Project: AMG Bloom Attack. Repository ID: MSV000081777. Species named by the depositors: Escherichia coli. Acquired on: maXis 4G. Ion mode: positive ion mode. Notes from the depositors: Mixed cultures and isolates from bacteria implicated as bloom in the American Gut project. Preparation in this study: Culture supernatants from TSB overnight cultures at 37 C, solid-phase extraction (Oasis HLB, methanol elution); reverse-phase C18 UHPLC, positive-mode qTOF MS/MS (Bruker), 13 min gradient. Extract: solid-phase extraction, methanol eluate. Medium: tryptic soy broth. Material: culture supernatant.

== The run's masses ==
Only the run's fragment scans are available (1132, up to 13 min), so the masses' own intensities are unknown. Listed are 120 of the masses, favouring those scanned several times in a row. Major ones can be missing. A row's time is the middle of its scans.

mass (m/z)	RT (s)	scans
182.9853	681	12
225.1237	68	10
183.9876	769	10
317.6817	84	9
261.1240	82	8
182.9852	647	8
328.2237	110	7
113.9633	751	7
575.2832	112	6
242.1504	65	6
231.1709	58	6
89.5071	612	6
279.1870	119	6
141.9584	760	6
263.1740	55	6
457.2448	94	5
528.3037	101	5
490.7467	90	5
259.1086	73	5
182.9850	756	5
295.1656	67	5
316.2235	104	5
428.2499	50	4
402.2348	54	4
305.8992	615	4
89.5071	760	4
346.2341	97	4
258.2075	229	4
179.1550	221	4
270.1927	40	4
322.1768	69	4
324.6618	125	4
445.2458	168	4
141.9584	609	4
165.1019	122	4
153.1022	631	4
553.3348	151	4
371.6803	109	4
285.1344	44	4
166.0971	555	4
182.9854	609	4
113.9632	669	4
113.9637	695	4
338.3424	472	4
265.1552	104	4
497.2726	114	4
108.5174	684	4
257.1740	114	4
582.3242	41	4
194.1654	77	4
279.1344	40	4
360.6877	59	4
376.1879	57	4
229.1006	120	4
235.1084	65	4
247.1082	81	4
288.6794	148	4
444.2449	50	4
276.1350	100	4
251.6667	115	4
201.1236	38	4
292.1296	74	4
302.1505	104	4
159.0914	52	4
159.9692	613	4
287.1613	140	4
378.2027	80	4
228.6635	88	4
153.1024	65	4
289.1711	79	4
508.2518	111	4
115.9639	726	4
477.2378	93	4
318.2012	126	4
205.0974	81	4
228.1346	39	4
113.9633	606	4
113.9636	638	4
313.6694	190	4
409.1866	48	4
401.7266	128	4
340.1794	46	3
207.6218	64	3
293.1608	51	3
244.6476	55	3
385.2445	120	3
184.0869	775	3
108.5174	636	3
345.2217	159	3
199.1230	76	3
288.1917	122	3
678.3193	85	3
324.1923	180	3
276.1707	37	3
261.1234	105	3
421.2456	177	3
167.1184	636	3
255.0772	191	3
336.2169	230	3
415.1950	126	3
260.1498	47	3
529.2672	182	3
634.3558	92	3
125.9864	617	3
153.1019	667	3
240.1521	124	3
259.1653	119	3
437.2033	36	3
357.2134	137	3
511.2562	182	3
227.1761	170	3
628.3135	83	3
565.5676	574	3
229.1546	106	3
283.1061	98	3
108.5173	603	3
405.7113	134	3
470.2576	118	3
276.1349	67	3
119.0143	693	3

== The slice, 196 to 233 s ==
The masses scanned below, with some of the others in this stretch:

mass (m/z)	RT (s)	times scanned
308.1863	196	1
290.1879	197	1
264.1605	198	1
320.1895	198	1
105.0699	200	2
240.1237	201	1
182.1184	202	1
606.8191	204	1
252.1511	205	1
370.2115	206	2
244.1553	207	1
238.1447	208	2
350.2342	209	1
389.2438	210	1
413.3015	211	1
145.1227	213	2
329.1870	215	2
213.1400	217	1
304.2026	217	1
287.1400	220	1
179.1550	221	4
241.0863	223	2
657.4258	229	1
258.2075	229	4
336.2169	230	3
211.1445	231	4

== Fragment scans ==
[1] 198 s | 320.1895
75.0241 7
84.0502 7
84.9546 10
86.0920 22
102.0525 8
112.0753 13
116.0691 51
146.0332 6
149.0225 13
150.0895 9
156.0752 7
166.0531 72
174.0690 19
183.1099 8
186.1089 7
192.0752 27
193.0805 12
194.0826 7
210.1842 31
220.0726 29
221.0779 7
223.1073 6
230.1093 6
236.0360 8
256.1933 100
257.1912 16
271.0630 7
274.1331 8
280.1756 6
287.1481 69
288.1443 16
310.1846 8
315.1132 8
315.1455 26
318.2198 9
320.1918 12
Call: C15H30NO4S+; most likely C15H29NO4S as [M+H]+. No structure assigned.

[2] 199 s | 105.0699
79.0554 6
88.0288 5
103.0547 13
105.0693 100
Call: Composition C8H9+; not identified further.

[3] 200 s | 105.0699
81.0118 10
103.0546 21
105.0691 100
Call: Composition C8H9+; not identified further. A better scan would help confirm this.

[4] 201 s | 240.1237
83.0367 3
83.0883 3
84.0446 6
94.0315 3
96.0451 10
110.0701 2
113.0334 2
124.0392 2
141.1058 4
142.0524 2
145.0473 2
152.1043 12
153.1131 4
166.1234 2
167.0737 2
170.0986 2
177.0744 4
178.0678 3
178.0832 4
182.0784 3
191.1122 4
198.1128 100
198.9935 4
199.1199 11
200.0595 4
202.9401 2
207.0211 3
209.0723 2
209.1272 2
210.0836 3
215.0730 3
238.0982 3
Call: C12H18NO4+; most likely C12H17NO4 as [M+H]+. No structure assigned. A better scan would help confirm this. (p = 0.77).
Annotated peaks:
  84.0446: C4H6NO+
  96.0451: C5H6NO+
  198.1128: C10H16NO3+

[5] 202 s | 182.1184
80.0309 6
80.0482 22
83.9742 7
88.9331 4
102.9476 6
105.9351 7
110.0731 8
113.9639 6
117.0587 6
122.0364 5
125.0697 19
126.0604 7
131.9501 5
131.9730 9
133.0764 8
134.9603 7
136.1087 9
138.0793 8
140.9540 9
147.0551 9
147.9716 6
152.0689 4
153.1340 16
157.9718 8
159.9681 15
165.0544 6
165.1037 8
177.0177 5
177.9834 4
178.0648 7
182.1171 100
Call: Tentative composition C10H16NO2+. A better scan would help confirm this.

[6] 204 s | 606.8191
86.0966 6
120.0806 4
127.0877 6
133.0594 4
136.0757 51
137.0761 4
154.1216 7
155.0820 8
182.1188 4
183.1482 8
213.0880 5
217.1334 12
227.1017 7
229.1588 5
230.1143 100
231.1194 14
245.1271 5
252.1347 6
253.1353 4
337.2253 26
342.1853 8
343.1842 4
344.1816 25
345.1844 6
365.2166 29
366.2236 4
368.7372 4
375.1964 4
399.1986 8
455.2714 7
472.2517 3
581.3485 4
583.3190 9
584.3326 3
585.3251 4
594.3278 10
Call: Low-mass fragments fit 127.0877 C6H11N2O+, 86.0966 C5H12N+.

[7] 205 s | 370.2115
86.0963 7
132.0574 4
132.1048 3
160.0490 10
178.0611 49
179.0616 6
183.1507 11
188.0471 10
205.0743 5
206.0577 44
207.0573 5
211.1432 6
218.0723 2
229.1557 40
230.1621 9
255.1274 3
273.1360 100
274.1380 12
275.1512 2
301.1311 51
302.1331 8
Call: Low-mass fragments fit 86.0963 C5H12N+. Ranked ion formulas (unconfirmed): C21H28N3O3+ 0.25.

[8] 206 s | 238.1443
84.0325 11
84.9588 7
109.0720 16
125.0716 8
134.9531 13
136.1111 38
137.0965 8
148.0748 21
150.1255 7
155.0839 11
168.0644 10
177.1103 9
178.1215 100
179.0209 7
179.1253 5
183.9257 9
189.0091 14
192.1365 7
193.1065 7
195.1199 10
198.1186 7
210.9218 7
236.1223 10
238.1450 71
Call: Tentative composition C13H20NO3+. (p = 0.73).
Annotated peaks:
  136.1111: C9H14N+
  137.0965: C9H13O+
  148.0748: C9H10NO+
  155.0839: C12H11+
  168.0644: C8H10NO3+
  178.1215: C11H16NO+
  192.1365: C12H18NO+
  238.1450: C13H20NO3+ precursor

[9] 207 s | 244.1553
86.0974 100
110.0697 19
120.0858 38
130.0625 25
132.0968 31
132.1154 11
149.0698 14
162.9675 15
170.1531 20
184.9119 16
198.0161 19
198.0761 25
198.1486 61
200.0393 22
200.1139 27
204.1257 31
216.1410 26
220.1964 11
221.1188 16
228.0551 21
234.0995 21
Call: Tentative composition C12H22NO4+. Much of the strong signal is not assigned to this ion.

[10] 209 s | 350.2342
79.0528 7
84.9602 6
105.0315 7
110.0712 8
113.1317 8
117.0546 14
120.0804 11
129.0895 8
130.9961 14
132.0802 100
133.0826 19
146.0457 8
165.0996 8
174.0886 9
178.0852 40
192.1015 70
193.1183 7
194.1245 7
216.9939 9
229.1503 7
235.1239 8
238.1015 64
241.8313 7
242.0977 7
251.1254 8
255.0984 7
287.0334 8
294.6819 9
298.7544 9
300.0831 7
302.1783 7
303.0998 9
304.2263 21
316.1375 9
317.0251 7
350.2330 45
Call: Tentative composition C20H32NO4+. (p = 0.85).
Candidates for C20H31NO4 [M+H]+, with the chance of each:
  CC(C)(C)OC(=O)CCNC(Cc1ccccc1)C(=O)OC(C)(C)C, p=0.14
  COCC(=O)NC(Cc1ccccc1)C(=O)OCCC(C)CC(C)C, p=0.03
  other, p=0.83
Annotated peaks:
  79.0528: C6H7+
  113.1317: C8H17+
  117.0546: C5H9O3+
  120.0804: C8H10N+
  129.0895: C7H13O2+
  132.0802: C9H10N+
  146.0457: C5H8NO4+
  178.0852: C10H12NO2+
  192.1015: C11H14NO2+
  251.1254: C14H19O4+
  304.2263: C19H30NO2+
  350.2330: C20H32NO4+ precursor

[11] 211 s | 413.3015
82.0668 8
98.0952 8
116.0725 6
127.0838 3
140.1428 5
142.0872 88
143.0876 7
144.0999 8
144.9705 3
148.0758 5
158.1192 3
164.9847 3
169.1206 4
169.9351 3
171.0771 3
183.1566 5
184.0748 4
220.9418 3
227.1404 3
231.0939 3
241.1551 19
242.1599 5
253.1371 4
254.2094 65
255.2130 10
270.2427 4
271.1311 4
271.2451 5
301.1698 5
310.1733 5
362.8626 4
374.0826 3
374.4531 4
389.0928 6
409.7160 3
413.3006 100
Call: Low-mass fragments fit 140.1428 C9H18N+, 98.0952 C6H12N+. Ranked ion formulas (unconfirmed): C22H41N2O5+ 0.35.

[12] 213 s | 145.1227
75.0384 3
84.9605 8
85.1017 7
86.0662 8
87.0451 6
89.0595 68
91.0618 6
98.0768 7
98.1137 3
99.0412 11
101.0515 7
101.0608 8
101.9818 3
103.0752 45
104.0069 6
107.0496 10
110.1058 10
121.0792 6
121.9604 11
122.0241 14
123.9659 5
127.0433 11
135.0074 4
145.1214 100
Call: C8H17O2+; most likely C8H16O2 as [M+H]+. No structure assigned. A better scan would help confirm this. (p = 0.86).
Candidates for C8H16O2 [M+H]+, with the chance of each:
  octanoate, CCCCCCCC(=O)O, p=0.26
  Hexyl acetate, CCCCCCOC(C)=O, p=0.14
  Methyl heptanoate, CCCCCCC(=O)OC, p=0.06
  other, p=0.54
Annotated peaks:
  85.1017: C6H13+
  87.0451: C4H7O2+
  101.0608: C5H9O2+
  103.0752: C5H11O2+
  145.1214: C8H17O2+ precursor

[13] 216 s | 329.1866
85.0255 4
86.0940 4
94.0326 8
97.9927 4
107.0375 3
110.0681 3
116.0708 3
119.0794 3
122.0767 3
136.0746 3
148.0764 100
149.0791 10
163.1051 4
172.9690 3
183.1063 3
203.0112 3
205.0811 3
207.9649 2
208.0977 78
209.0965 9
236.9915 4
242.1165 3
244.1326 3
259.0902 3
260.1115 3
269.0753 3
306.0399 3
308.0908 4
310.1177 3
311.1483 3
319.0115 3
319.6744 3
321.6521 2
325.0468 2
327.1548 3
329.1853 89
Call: C19H25N2O3+; most likely C19H24N2O3 as [M+H]+. No structure assigned. A better scan would help confirm this. (p = 0.78).
Annotated peaks:
  148.0764: C9H10NO+
  208.0977: C11H14NO3+
  209.0965: C15H13O+
  329.1853: C19H25N2O3+ precursor

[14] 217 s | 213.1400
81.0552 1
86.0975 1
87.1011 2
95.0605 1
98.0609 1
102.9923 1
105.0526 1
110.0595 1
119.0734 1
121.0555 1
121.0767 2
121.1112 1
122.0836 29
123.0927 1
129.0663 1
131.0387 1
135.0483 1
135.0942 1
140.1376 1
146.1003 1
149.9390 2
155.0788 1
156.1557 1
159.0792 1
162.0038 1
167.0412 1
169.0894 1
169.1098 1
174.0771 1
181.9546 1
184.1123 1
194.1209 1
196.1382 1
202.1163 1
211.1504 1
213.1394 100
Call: Tentative composition C14H17N2+. (p = 0.63).
Annotated peaks:
  86.0975: C5H12N+
  121.0767: C7H9N2+
  123.0927: C7H11N2+
  213.1394: C14H17N2+ precursor

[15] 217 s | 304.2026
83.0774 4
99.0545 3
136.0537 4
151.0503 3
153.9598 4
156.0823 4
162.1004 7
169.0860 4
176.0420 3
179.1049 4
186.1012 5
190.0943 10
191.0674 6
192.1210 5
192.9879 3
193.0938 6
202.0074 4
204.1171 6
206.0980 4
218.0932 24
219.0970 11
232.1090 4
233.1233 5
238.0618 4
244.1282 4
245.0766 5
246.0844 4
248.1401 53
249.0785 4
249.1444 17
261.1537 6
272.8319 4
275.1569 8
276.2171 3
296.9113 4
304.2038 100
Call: C17H26N3O2+; most likely C17H25N3O2 as [M+H]+. No structure assigned. A better scan would help confirm this. (p = 0.81).
Annotated peaks:
  99.0545: C4H7N2O+
  151.0503: C7H7N2O2+
  186.1012: C11H12N3+
  218.0932: C11H12N3O2+
  232.1090: C12H14N3O2+
  248.1401: C13H18N3O2+
  304.2038: C17H26N3O2+ precursor

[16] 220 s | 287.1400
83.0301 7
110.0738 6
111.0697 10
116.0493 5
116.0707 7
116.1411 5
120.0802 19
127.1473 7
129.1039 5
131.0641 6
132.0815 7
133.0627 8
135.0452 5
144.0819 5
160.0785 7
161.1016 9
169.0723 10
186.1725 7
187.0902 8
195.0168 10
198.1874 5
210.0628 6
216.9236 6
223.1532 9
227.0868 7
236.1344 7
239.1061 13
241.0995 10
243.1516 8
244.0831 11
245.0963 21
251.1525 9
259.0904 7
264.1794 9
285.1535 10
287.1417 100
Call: Tentative composition C16H19N2O3+. A better scan would help confirm this.

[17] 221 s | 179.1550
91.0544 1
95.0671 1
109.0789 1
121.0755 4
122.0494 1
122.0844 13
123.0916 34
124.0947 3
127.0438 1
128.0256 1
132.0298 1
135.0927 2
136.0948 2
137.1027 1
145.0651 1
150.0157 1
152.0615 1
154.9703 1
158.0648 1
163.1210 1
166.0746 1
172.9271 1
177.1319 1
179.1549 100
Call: C11H19N2+; most likely C11H18N2 as [M+H]+. No structure assigned. A better scan would help confirm this. (p = 0.79).
Candidates for C11H18N2 [M+H]+, with the chance of each:
  Cc1cnc(C)c(CCC(C)C)n1, p=0.13
  2,5-Dimethyl-3-(2-methylbutyl)pyrazine, CCC(C)Cc1nc(C)cnc1C, p=0.05
  3,5-dimethyl-2-(3-methylbutyl)pyrazine, Cc1cnc(CCC(C)C)c(C)n1, p=0.04
  2,3-dimethyl-5-(2-methylbutyl)pyrazine, CCC(C)Cc1cnc(C)c(C)n1, p=0.04
  5-Isopentyl-2,3-dimethylpyrazine, Cc1ncc(CCC(C)C)nc1C, p=0.03
  other, p=0.71
Annotated peaks:
  121.0755: C7H9N2+
  123.0916: C7H11N2+
  135.0927: C8H11N2+
  179.1549: C11H19N2+ precursor

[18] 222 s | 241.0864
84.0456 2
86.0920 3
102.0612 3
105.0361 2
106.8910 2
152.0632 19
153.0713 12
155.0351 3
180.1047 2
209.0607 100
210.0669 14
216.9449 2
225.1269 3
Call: C15H13O3+; most likely C15H12O3 as [M+H]+. No structure assigned. A better scan would help confirm this. (p = 0.85).
Candidates for C15H12O3 [M+H]+, with the chance of each:
  Methyl 2-benzoylbenzoate, COC(=O)c1ccccc1C(=O)c1ccccc1, p=0.31
  methyl 2H-benzo[f]isochromene-7-carboxylate, COC(=O)c1cccc2c3c(ccc12)=COCC=3, p=0.07
  other, p=0.62
Annotated peaks:
  153.0713: C12H9+
  209.0607: C14H9O2+

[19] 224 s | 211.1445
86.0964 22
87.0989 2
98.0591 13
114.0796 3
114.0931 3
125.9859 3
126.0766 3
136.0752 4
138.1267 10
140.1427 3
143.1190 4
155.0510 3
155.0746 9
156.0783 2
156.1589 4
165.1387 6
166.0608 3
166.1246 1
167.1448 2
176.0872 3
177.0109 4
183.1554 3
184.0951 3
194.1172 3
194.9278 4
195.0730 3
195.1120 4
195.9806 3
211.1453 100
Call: C11H19N2O2+; most likely C11H18N2O2 as [M+H]+. No structure assigned. (p = 0.79).
Annotated peaks:
  86.0964: C5H12N+
  98.0591: C5H8NO+
  136.0752: C8H10NO+
  138.1267: C9H16N+
  140.1427: C9H18N+
  143.1190: C7H15N2O+
  165.1387: C10H17N2+
  194.1172: C11H16NO2+
  195.1120: C10H15N2O2+
  211.1453: C11H19N2O2+ precursor

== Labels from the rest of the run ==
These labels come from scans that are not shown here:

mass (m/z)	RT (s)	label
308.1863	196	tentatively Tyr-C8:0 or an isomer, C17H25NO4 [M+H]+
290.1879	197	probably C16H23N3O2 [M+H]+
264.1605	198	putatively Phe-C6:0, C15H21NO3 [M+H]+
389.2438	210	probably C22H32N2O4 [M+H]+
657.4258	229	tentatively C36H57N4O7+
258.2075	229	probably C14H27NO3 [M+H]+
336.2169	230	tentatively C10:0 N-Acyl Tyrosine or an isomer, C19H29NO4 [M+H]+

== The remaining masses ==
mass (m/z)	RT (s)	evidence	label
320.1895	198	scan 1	probably C15H29NO4S [M+H]+
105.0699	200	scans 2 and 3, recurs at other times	probably C8H9+ (perhaps background, or a peak's tail)
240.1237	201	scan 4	probably C12H17NO4 [M+H]+
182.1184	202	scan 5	tentatively C10H16NO2+
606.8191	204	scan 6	unknown
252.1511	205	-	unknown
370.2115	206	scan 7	unknown
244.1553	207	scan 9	tentatively C12H22NO4+ (the spectrum may be mixed)
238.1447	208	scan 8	tentatively C13H20NO3+
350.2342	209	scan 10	tentatively C20H32NO4+
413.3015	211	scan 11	unknown
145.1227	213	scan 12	probably C8H16O2 [M+H]+
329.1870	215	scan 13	probably C19H24N2O3 [M+H]+
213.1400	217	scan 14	tentatively C14H17N2+
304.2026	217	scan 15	probably C17H25N3O2 [M+H]+
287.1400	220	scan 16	tentatively C16H19N2O3+
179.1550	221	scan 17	probably C11H18N2 [M+H]+
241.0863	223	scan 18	probably C15H12O3 [M+H]+
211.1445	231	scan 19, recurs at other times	probably C11H18N2O2 [M+H]+ (perhaps background, or a peak's tail)